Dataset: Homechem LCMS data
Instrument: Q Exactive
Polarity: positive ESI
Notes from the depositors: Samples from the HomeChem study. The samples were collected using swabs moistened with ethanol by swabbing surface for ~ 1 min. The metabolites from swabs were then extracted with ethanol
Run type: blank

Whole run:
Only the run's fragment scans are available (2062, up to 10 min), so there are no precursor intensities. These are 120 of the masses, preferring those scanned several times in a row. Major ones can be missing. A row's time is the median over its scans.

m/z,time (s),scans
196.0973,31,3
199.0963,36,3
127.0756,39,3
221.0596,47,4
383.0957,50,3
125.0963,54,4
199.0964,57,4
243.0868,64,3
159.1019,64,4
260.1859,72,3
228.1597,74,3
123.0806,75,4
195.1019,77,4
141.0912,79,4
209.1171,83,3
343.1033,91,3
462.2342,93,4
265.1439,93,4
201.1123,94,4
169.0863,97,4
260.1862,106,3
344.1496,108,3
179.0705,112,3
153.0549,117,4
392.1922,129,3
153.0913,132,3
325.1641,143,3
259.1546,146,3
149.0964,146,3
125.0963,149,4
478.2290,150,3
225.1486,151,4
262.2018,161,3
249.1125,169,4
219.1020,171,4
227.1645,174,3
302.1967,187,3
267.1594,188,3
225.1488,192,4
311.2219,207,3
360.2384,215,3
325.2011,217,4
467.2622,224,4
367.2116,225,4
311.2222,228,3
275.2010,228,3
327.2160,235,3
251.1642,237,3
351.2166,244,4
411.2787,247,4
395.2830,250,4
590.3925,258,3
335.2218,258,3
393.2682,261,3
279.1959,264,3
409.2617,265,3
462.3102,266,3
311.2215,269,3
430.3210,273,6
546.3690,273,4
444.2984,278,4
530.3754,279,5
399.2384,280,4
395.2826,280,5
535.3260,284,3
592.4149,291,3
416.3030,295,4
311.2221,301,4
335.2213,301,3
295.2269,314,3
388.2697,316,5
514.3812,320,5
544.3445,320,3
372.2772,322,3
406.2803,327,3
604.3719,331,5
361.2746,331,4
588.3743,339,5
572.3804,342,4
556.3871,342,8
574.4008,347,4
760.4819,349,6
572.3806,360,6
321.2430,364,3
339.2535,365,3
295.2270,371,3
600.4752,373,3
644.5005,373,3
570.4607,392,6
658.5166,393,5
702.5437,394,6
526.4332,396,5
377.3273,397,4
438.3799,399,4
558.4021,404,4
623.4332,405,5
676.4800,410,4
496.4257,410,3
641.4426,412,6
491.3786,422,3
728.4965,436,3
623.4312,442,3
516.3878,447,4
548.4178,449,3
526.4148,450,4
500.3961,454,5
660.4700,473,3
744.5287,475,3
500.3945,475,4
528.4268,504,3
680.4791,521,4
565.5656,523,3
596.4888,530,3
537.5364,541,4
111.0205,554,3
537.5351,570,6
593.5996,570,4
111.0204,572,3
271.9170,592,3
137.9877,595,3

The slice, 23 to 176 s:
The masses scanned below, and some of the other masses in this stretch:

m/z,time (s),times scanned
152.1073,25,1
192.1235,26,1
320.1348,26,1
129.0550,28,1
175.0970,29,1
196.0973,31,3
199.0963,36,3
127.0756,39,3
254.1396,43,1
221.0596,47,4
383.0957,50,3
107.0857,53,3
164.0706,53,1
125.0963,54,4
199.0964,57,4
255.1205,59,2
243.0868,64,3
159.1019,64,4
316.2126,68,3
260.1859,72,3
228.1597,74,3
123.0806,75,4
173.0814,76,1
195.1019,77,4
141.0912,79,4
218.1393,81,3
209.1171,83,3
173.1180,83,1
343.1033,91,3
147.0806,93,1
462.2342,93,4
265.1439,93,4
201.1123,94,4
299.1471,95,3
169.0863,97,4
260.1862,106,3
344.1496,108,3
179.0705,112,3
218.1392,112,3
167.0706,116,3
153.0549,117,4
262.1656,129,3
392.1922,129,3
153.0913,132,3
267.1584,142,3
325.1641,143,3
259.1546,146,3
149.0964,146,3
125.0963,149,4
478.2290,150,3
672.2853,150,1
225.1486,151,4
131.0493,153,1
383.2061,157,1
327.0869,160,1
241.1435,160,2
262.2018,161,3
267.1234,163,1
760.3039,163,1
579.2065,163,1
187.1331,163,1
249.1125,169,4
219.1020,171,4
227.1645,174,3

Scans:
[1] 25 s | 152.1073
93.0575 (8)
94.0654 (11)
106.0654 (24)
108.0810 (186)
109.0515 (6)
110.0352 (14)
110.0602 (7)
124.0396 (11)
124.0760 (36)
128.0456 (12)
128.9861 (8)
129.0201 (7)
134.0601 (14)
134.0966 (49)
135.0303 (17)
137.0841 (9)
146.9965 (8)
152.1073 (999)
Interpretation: Ion C9H14NO+, likely [M+H]+ of C9H13NO; structure open. (p = 0.86).
Peak formulas, by exact mass: 152.1073 C9H14NO+ (precursor); 134.0966 C9H12N+ (H2O lost); 124.0760 C7H10NO+ (C2H4 lost); 108.0810 C7H10N+ (C2H4O lost); 106.0654 C7H8N+ (C2H6O lost); 94.0654 C6H8N+ (C3H6O lost)

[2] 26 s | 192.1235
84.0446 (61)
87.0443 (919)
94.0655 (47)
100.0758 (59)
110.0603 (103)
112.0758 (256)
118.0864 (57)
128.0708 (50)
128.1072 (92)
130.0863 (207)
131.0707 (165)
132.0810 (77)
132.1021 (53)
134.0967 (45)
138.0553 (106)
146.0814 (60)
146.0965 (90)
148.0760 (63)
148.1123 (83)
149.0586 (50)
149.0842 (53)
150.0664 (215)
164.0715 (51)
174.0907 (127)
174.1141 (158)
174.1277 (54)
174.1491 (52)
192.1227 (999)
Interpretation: Ion C8H18NO4+, likely [M+H]+ of C8H17NO4; structure open. (p = 0.88).
Peak formulas, by exact mass: 192.1227 C8H18NO4+ (precursor); 146.0814 C6H12NO3+ (C2H6O lost); 132.1021 C6H14NO2+ (C2H4O2 lost); 131.0707 C6H11O3+ (C2H7NO lost); 130.0863 C6H12NO2+ (C2H6O2 lost); 128.1072 C7H14NO+ (CH2O2 + H2O lost); 128.0708 C6H10NO2+; 118.0864 C5H12NO2+ (C3H6O2 lost); 112.0758 C6H10NO+; 110.0603 C6H8NO+; 100.0758 C5H10NO+ (C3H8O3 lost); 94.0655 C6H8N+; 87.0443 C4H7O2+; 84.0446 C4H6NO+

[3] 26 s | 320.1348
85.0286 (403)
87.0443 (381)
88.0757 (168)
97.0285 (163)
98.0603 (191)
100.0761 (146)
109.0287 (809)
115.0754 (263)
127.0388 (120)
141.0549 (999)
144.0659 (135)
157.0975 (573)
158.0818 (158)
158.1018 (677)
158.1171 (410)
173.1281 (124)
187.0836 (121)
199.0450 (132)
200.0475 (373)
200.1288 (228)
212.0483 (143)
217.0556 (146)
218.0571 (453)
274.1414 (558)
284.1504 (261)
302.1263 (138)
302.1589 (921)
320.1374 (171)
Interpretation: Tentative composition C13H22NO8+. This scan alone may not settle the call. (p = 0.90).
Peak formulas, by exact mass: 320.1374 C13H22NO8+ (precursor); 218.0571 C12H10O4+•; 200.1288 C10H18NO3+; 200.0475 C12H8O3+•; 199.0450 C5H11O8+; 158.1171 C8H16NO2+; 158.0818 C7H12NO3+; 141.0549 C7H9O3+; 127.0388 C6H7O3+; 115.0754 C6H11O2+; 109.0287 C6H5O2+; 97.0285 C5H5O2+; 87.0443 C4H7O2+; 85.0286 C4H5O2+

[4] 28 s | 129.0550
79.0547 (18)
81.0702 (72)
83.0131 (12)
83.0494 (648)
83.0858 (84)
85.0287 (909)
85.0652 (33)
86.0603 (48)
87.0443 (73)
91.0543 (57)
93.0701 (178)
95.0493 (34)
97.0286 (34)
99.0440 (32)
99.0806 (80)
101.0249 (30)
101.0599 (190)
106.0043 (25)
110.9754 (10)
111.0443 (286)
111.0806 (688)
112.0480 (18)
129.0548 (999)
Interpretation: Composition C6H9O3+; not identified further. (p = 1.00).
Peak formulas, by exact mass: 129.0548 C6H9O3+ (precursor); 111.0443 C6H7O2+ (H2O lost); 101.0599 C5H9O2+ (CO lost); 87.0443 C4H7O2+ (C2H2O lost); 85.0287 C4H5O2+ (C2H4O lost); 83.0494 C5H7O+ (CH2O2 lost)

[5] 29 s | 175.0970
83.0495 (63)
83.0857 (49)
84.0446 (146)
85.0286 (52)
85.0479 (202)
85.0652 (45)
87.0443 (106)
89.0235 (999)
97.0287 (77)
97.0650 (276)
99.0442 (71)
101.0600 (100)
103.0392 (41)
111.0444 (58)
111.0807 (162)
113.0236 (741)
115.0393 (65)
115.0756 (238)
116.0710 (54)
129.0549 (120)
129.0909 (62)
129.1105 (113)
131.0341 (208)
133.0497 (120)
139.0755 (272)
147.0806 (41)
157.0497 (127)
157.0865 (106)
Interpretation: Ion C8H15O4+, likely [M+H]+ of C8H14O4; structure open. (p = 0.89).
Peak formulas, by exact mass: 157.0865 C8H13O3+ (H2O lost); 139.0755 C8H11O2+ (2 H2O lost); 133.0497 C5H9O4+ (C3H6 lost); 131.0341 C5H7O4+ (C3H8 lost); 129.0909 C7H13O2+ (CH2O2 lost); 129.0549 C6H9O3+ (C2H6O lost); 115.0756 C6H11O2+ (C2H4O2 lost); 115.0393 C5H7O3+ (C3H8O lost); 113.0236 C5H5O3+; 111.0807 C7H11O+ (CH2O2 + H2O lost); 111.0444 C6H7O2+; 103.0392 C4H7O3+ (C4H8O lost); 101.0600 C5H9O2+ (C3H6O2 lost); 99.0442 C5H7O2+ (C3H8O2 lost); 97.0650 C6H9O+ (C2H6O3 lost); 97.0287 C5H5O2+; 89.0235 C3H5O3+ (C5H10O lost); 87.0443 C4H7O2+ (C4H8O2 lost); 85.0652 C5H9O+ (C3H6O3 lost); 85.0286 C4H5O2+ (C4H10O2 lost); 83.0857 C6H11+ (C2H4O4 lost); 83.0495 C5H7O+ (C3H8O3 lost)

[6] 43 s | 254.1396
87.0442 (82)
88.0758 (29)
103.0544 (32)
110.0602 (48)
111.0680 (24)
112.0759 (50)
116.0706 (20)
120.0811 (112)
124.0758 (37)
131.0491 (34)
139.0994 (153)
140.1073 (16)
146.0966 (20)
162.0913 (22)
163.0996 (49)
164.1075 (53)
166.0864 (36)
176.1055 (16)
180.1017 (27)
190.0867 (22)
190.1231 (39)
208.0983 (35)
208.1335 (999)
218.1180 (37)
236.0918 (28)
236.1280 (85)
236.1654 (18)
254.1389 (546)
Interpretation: Ion C13H20NO4+, likely [M+H]+ of C13H19NO4; structure open. (p = 0.95).
Ranked candidates for C13H19NO4 [M+H]+: 2-[bis(2-hydroxyethyl)amino]-3-phenylpropanoic acid, O=C(O)C(Cc1ccccc1)N(CCO)CCO 0.39; none of these 0.61
Peak formulas, by exact mass: 254.1389 C13H20NO4+ (precursor); 236.1280 C13H18NO3+ (H2O lost); 208.1335 C12H18NO2+ (CH2O2 lost); 164.1075 C10H14NO+ (C3H6O3 lost); 120.0811 C8H10N+; 112.0759 C6H10NO+; 110.0602 C6H8NO+; 87.0442 C4H7O2+

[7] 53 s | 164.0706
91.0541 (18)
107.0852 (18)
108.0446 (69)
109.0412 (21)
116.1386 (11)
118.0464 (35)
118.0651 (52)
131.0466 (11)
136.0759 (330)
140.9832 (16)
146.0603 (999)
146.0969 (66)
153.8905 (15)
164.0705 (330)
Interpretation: Ion C9H10NO2+, likely [M+H]+ of C9H9NO2; structure open. (p = 0.75).
Peak formulas, by exact mass: 164.0705 C9H10NO2+ (precursor); 146.0603 C9H8NO+ (H2O lost); 136.0759 C8H10NO+ (CO lost); 118.0651 C8H8N+ (CH2O2 lost); 108.0446 C6H6NO+ (C3H4O lost)

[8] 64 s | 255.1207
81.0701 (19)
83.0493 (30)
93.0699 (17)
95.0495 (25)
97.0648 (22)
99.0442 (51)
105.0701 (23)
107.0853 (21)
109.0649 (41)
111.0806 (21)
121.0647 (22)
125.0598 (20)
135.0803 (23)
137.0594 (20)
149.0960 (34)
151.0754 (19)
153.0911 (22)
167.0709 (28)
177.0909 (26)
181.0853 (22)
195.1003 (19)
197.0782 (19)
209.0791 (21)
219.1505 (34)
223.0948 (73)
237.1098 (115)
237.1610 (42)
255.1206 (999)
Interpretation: Ion C11H20NaO5+, likely [M+Na]+ of C11H20O5; structure open. (p = 0.95).
Peak formulas, by exact mass: 255.1206 C11H20NaO5+ (precursor); 237.1098 C11H18NaO4+ (H2O lost); 223.0948 C10H16NaO4+ (CH4O lost); 209.0791 C9H14NaO4+ (C2H6O lost); 197.0782 C8H14NaO4+ (C3H6O lost); 195.1003 C9H16NaO3+ (C2H4O2 lost); 181.0853 C10H13O3+; 177.0909 C11H13O2+; 167.0709 C9H11O3+; 153.0911 C9H13O2+; 151.0754 C9H11O2+; 137.0594 C8H9O2+; 125.0598 C7H9O2+; 121.0647 C8H9O+; 111.0806 C7H11O+; 109.0649 C7H9O+; 107.0853 C8H11+; 105.0701 C8H9+; 99.0442 C5H7O2+; 97.0648 C6H9O+; 95.0495 C6H7O+; 93.0699 C7H9+; 83.0493 C5H7O+; 81.0701 C6H9+

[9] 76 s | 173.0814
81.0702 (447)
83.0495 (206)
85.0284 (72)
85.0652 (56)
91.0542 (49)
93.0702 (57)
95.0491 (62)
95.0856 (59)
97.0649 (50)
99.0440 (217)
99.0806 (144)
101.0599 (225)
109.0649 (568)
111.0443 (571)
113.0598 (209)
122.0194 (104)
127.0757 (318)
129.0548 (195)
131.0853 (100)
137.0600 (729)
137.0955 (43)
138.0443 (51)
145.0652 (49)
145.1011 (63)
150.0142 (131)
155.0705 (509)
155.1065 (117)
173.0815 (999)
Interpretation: Composition C8H13O4+; not identified further. (p = 1.00).
Peak formulas, by exact mass: 173.0815 C8H13O4+ (precursor); 155.0705 C8H11O3+ (H2O lost); 137.0600 C8H9O2+ (2 H2O lost); 129.0548 C6H9O3+ (C2H4O lost); 127.0757 C7H11O2+ (CH2O2 lost); 113.0598 C6H9O2+ (C2H4O2 lost); 111.0443 C6H7O2+ (C2H6O2 lost); 109.0649 C7H9O+ (CH2O2 + H2O lost); 101.0599 C5H9O2+ (C3H4O2 lost); 99.0806 C6H11O+ (C2H2O3 lost); 99.0440 C5H7O2+ (C3H6O2 lost); 97.0649 C6H9O+ (C2H4O3 lost); 95.0856 C7H11+ (CH2O4 lost); 95.0491 C6H7O+ (C2H6O3 lost); 93.0702 C7H9+ (CH4O4 lost); 91.0542 C7H7+; 85.0652 C5H9O+ (C3H4O3 lost); 85.0284 C4H5O2+ (C4H8O2 lost); 83.0495 C5H7O+ (C3H6O3 lost); 81.0702 C6H9+ (C2H4O4 lost)

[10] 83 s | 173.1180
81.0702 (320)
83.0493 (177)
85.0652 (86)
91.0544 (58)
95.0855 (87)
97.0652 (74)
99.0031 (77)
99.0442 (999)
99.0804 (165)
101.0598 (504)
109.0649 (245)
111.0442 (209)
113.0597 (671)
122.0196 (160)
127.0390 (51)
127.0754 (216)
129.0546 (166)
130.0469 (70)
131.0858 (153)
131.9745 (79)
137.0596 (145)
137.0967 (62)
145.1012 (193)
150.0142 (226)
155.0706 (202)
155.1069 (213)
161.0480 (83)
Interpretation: Composition C9H17O3+; not identified further. (p = 0.90).
Peak formulas, by exact mass: 155.1069 C9H15O2+ (H2O lost); 137.0967 C9H13O+ (2 H2O lost); 129.0546 C6H9O3+ (C3H8 lost); 127.0754 C7H11O2+ (C2H6O lost); 113.0597 C6H9O2+ (C3H8O lost); 111.0442 C6H7O2+; 109.0649 C7H9O+; 101.0598 C5H9O2+ (C4H8O lost); 99.0804 C6H11O+ (C3H6O2 lost); 99.0442 C5H7O2+ (C4H10O lost); 97.0652 C6H9O+ (C3H8O2 lost); 95.0855 C7H11+ (C2H6O3 lost); 91.0544 C7H7+; 85.0652 C5H9O+ (C4H8O2 lost); 83.0493 C5H7O+ (C4H10O2 lost); 81.0702 C6H9+ (C3H8O3 lost)

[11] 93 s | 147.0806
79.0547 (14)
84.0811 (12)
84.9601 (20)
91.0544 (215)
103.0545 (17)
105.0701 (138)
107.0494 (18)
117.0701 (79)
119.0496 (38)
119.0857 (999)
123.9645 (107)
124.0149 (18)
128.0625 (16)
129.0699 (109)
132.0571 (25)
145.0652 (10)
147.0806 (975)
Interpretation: Composition C10H11O+; not identified further. (p = 1.00).
Peak formulas, by exact mass: 147.0806 C10H11O+ (precursor); 129.0699 C10H9+ (H2O lost); 119.0857 C9H11+ (CO lost); 117.0701 C9H9+ (CH2O lost); 105.0701 C8H9+ (C2H2O lost); 91.0544 C7H7+ (C3H4O lost)

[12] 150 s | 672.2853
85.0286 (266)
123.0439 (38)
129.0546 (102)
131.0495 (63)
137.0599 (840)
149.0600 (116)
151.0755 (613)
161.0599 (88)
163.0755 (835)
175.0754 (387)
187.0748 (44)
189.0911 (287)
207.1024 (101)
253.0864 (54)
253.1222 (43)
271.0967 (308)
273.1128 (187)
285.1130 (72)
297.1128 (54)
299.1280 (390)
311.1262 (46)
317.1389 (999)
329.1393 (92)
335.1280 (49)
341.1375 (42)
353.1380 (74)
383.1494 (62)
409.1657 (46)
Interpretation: Ion C31H46NO15+, likely [M+NH4]+ of C31H42O15; structure open. (p = 0.92).
Peak formulas, by exact mass: 353.1380 C21H21O5+; 341.1375 C20H21O5+; 335.1280 C21H19O4+; 329.1393 C19H21O5+; 317.1389 C18H21O5+; 299.1280 C18H19O4+; 297.1128 C18H17O4+; 285.1130 C17H17O4+; 273.1128 C16H17O4+; 271.0967 C16H15O4+; 253.1222 C17H17O2+; 253.0864 C16H13O3+; 207.1024 C12H15O3+; 189.0911 C12H13O2+; 187.0748 C12H11O2+; 175.0754 C11H11O2+; 163.0755 C10H11O2+; 161.0599 C10H9O2+; 151.0755 C9H11O2+; 149.0600 C9H9O2+; 137.0599 C8H9O2+; 131.0495 C9H7O+; 129.0546 C6H9O3+; 85.0286 C4H5O2+

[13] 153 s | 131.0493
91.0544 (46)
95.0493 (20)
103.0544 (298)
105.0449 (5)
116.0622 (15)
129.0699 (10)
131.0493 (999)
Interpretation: Composition C9H7O+; not identified further. (p = 1.00).
Peak formulas, by exact mass: 131.0493 C9H7O+ (precursor); 103.0544 C8H7+ (CO lost)

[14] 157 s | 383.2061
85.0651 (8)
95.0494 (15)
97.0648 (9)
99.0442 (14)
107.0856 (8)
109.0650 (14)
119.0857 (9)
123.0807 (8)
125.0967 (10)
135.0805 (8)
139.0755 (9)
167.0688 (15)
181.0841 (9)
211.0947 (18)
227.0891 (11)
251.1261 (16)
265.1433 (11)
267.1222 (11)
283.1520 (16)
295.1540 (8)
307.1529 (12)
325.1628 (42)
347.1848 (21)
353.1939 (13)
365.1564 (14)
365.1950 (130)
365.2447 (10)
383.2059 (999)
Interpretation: Ion C18H32NaO7+, likely [M+Na]+ of C18H32O7; structure open. (p = 0.92).
Peak formulas, by exact mass: 383.2059 C18H32NaO7+ (precursor); 365.1950 C18H30NaO6+ (H2O lost); 353.1939 C17H30NaO6+ (CH2O lost); 325.1628 C15H26NaO6+ (C3H6O lost); 295.1540 C16H23O5+; 283.1520 C13H24NaO5+; 265.1433 C15H21O4+; 251.1261 C12H20NaO4+; 227.0891 C9H16NaO5+; 211.0947 C9H16NaO4+; 181.0841 C8H14NaO3+; 167.0688 C7H12NaO3+; 139.0755 C8H11O2+; 119.0857 C9H11+; 109.0650 C7H9O+; 107.0856 C8H11+; 99.0442 C5H7O2+; 97.0648 C6H9O+; 95.0494 C6H7O+; 85.0651 C5H9O+

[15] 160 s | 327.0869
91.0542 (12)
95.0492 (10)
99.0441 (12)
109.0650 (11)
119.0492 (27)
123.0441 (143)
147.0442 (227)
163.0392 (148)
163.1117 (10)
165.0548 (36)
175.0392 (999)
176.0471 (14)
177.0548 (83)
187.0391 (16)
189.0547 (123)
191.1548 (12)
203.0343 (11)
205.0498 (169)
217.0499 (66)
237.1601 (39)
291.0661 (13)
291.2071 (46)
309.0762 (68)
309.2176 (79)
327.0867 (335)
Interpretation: Composition C18H15O6+; not identified further. (p = 1.00).
Peak formulas, by exact mass: 327.0867 C18H15O6+ (precursor); 309.0762 C18H13O5+ (H2O lost); 217.0499 C12H9O4+; 205.0498 C11H9O4+; 189.0547 C11H9O3+; 177.0548 C10H9O3+; 175.0392 C10H7O3+; 163.0392 C9H7O3+; 147.0442 C9H7O2+; 123.0441 C7H7O2+

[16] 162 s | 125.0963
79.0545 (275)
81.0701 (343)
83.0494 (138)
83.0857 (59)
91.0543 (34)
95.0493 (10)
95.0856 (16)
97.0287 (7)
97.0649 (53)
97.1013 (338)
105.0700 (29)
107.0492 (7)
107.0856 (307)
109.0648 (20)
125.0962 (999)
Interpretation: Composition C8H13O+; not identified further. Possibly formed in the source. (p = 1.00).
Peak formulas, by exact mass: 109.0648 C7H9O+ (CH4 lost); 107.0856 C8H11+ (H2O lost); 97.1013 C7H13+ (CO lost); 97.0649 C6H9O+ (C2H4 lost); 95.0856 C7H11+ (CH2O lost); 91.0543 C7H7+; 83.0857 C6H11+ (C2H2O lost); 83.0494 C5H7O+ (C3H6 lost); 81.0701 C6H9+ (C2H4O lost); 79.0545 C6H7+ (C2H6O lost)

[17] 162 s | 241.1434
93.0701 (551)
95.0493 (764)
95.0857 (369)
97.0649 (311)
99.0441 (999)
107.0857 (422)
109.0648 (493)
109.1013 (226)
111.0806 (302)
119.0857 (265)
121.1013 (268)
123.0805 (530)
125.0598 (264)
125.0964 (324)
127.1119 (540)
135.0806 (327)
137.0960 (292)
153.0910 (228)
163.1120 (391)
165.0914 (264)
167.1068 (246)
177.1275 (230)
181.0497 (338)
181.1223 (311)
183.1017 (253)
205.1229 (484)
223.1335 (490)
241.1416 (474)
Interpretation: Tentative composition C13H21O4+. (p = 0.85).
Peak formulas, by exact mass: 241.1416 C13H21O4+ (precursor); 223.1335 C13H19O3+ (H2O lost); 205.1229 C13H17O2+ (2 H2O lost); 183.1017 C10H15O3+ (C3H6O lost); 181.1223 C11H17O2+ (C2H4O2 lost); 177.1275 C12H17O+ (CH2O2 + H2O lost); 167.1068 C10H15O2+ (C3H6O2 lost); 165.0914 C10H13O2+ (C3H8O2 lost); 163.1120 C11H15O+ (C2H6O3 lost); 153.0910 C9H13O2+ (C4H8O2 lost); 137.0960 C9H13O+; 127.1119 C8H15O+; 125.0598 C7H9O2+; 119.0857 C9H11+; 111.0806 C7H11O+; 109.1013 C8H13+; 109.0648 C7H9O+; 107.0857 C8H11+; 99.0441 C5H7O2+; 97.0649 C6H9O+; 95.0857 C7H11+; 95.0493 C6H7O+; 93.0701 C7H9+

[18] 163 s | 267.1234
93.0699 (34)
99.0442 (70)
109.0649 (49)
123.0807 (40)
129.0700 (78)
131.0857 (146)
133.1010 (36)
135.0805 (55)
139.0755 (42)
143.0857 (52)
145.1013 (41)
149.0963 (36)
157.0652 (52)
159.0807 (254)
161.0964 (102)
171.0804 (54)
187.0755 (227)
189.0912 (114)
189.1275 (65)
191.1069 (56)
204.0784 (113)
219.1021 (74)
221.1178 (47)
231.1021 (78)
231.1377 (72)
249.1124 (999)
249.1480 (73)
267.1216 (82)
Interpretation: Ion C14H19O5+, likely [M+H]+ of C14H18O5; structure open. (p = 0.92).
Peak formulas, by exact mass: 267.1216 C14H19O5+ (precursor); 249.1124 C14H17O4+ (H2O lost); 231.1021 C14H15O3+ (2 H2O lost); 221.1178 C13H17O3+ (CH2O2 lost); 219.1021 C13H15O3+ (CH4O2 lost); 204.0784 C12H12O3+•; 191.1069 C12H15O2+ (C2H4O3 lost); 189.1275 C13H17O+ (CH2O4 lost); 189.0912 C12H13O2+ (C2H6O3 lost); 187.0755 C12H11O2+; 171.0804 C12H11O+; 161.0964 C11H13O+; 159.0807 C11H11O+; 157.0652 C11H9O+; 143.0857 C11H11+; 139.0755 C8H11O2+; 131.0857 C10H11+; 129.0700 C10H9+; 109.0649 C7H9O+; 99.0442 C5H7O2+

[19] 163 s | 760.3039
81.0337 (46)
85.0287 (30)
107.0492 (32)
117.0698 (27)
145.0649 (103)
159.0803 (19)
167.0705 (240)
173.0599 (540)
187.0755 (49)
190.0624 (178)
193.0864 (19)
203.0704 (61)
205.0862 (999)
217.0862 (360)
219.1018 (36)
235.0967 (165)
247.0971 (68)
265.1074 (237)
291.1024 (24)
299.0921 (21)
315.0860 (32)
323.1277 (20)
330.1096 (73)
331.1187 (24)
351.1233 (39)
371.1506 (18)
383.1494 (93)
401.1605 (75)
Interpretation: Neutral formula C34H46O18 ([M+NH4]+); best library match Eleutheroside E, SMILES COc1cc(C2OCC3C(c4cc(OC)c(OC5OC(CO)C(O)C(O)C5O)c(OC)c4)OCC23)cc(OC)c1OC1OC(CO)C(O)C(O)C1O. No standard was run, so an isomer is possible.
Peak formulas, by exact mass: 401.1605 C22H25O7+; 383.1494 C22H23O6+; 371.1506 C21H23O6+; 351.1233 C21H19O5+; 331.1187 C18H19O6+; 323.1277 C20H19O4+; 265.1074 C14H17O5+; 247.0971 C14H15O4+; 235.0967 C13H15O4+; 219.1018 C13H15O3+; 217.0862 C13H13O3+; 205.0862 C12H13O3+; 203.0704 C12H11O3+; 190.0624 C11H10O3+•; 173.0599 C11H9O2+; 167.0705 C9H11O3+

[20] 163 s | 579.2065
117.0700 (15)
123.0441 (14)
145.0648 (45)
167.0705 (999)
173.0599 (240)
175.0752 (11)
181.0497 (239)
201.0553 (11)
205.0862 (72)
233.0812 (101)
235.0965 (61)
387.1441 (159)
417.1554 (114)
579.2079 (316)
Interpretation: Composition C28H35O13+; not identified further. (p = 1.00). Class: Lignan glycosides.
Ranked candidates for C28H36O14 [M+H-H2O]+: COc1cc(C2OCC3(OC4OC(CO)C(O)C(O)C4O)C(c4cc(OC)c(O)c(OC)c4)OCC23)cc(OC)c1O 0.15; none of these 0.85
Peak formulas, by exact mass: 579.2079 C28H35O13+ (precursor); 417.1554 C22H25O8+; 387.1441 C21H23O7+; 235.0965 C13H15O4+; 233.0812 C13H13O4+; 205.0862 C12H13O3+; 181.0497 C9H9O4+; 173.0599 C11H9O2+; 167.0705 C9H11O3+; 145.0648 C10H9O+

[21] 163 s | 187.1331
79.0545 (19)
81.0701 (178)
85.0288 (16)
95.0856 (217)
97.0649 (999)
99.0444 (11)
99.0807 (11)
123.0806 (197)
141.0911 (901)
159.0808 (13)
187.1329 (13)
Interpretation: Composition C10H19O3+; not identified further. (p = 1.00).
Peak formulas, by exact mass: 187.1329 C10H19O3+ (precursor); 141.0911 C8H13O2+ (C2H6O lost); 97.0649 C6H9O+ (C4H10O2 lost); 95.0856 C7H11+ (C3H8O3 lost); 81.0701 C6H9+

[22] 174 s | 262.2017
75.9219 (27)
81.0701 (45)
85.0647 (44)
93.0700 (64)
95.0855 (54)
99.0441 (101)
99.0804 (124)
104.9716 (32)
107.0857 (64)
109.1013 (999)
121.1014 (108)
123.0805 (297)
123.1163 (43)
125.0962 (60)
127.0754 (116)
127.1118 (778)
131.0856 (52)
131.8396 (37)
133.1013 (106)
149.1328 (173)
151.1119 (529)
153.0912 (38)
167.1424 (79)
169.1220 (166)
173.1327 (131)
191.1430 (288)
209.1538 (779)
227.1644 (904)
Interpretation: Ion C13H28NO4+, likely [M+NH4]+ of C13H24O4; structure open. (p = 0.98).
Ranked candidates for C13H24O4 [M+NH4]+: CC(=O)CCC(O)C1(C)CCC(C(C)(C)O)O1 0.11; none of these 0.89
Peak formulas, by exact mass: 227.1644 C13H23O3+ (H2O + NH3 lost); 209.1538 C13H21O2+ (2 H2O + NH3 lost); 191.1430 C13H19O+; 173.1327 C13H17+; 169.1220 C10H17O2+; 167.1424 C11H19O+; 151.1119 C10H15O+; 149.1328 C11H17+; 131.0856 C10H11+; 127.1118 C8H15O+; 127.0754 C7H11O2+; 123.1163 C9H15+; 109.1013 C8H13+; 107.0857 C8H11+; 99.0804 C6H11O+; 99.0441 C5H7O2+; 95.0855 C7H11+; 93.0700 C7H9+; 85.0647 C5H9O+; 81.0701 C6H9+

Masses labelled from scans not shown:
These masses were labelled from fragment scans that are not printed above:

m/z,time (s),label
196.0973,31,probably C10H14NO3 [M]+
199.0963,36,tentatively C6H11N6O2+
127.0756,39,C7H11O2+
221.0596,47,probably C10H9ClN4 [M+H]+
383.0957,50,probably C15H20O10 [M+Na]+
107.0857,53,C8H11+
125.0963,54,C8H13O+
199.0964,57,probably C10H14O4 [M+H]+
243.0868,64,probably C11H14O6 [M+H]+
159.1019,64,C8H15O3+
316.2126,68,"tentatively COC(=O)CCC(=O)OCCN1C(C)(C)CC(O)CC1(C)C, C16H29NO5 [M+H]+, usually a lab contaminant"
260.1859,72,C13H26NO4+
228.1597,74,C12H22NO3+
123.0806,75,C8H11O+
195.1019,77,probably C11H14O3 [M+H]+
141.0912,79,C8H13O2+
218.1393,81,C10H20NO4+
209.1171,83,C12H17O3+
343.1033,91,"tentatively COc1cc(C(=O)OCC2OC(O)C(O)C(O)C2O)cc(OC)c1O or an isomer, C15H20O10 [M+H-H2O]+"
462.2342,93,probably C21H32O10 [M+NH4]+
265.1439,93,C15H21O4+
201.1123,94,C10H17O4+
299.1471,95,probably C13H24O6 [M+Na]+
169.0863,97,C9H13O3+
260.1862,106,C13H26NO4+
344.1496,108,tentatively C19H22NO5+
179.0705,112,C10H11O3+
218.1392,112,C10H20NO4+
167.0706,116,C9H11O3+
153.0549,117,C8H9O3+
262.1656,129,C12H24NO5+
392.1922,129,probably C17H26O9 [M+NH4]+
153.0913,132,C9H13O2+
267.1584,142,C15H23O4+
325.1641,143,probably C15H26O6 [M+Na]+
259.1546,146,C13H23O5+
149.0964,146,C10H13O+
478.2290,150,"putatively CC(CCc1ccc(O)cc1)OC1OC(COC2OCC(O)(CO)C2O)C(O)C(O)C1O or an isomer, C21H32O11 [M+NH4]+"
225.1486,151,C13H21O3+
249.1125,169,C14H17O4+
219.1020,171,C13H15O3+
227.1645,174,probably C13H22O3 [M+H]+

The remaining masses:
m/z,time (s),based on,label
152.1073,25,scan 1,probably C9H13NO [M+H]+
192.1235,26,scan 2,probably C8H17NO4 [M+H]+
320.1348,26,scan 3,tentatively C13H22NO8+
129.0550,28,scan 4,C6H9O3+
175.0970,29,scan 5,probably C8H14O4 [M+H]+
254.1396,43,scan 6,probably C13H19NO4 [M+H]+
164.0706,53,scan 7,probably C9H9NO2 [M+H]+
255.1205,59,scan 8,probably C11H20O5 [M+Na]+
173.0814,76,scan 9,C8H13O4+
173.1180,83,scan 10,C9H17O3+
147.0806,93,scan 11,C10H11O+
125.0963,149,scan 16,C8H13O+
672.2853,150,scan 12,probably C31H42O15 [M+NH4]+
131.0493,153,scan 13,C9H7O+
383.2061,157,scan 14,probably C18H32O7 [M+Na]+
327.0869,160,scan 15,C18H15O6+
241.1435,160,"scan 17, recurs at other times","tentatively C13H21O4+ (perhaps background, or a peak's tail)"
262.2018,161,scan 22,probably C13H24O4 [M+NH4]+
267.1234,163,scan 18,probably C14H18O5 [M+H]+
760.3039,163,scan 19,"putatively Eleutheroside E or an isomer, C34H46O18 [M+NH4]+"
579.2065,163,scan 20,C28H35O13+
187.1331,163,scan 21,C10H19O3+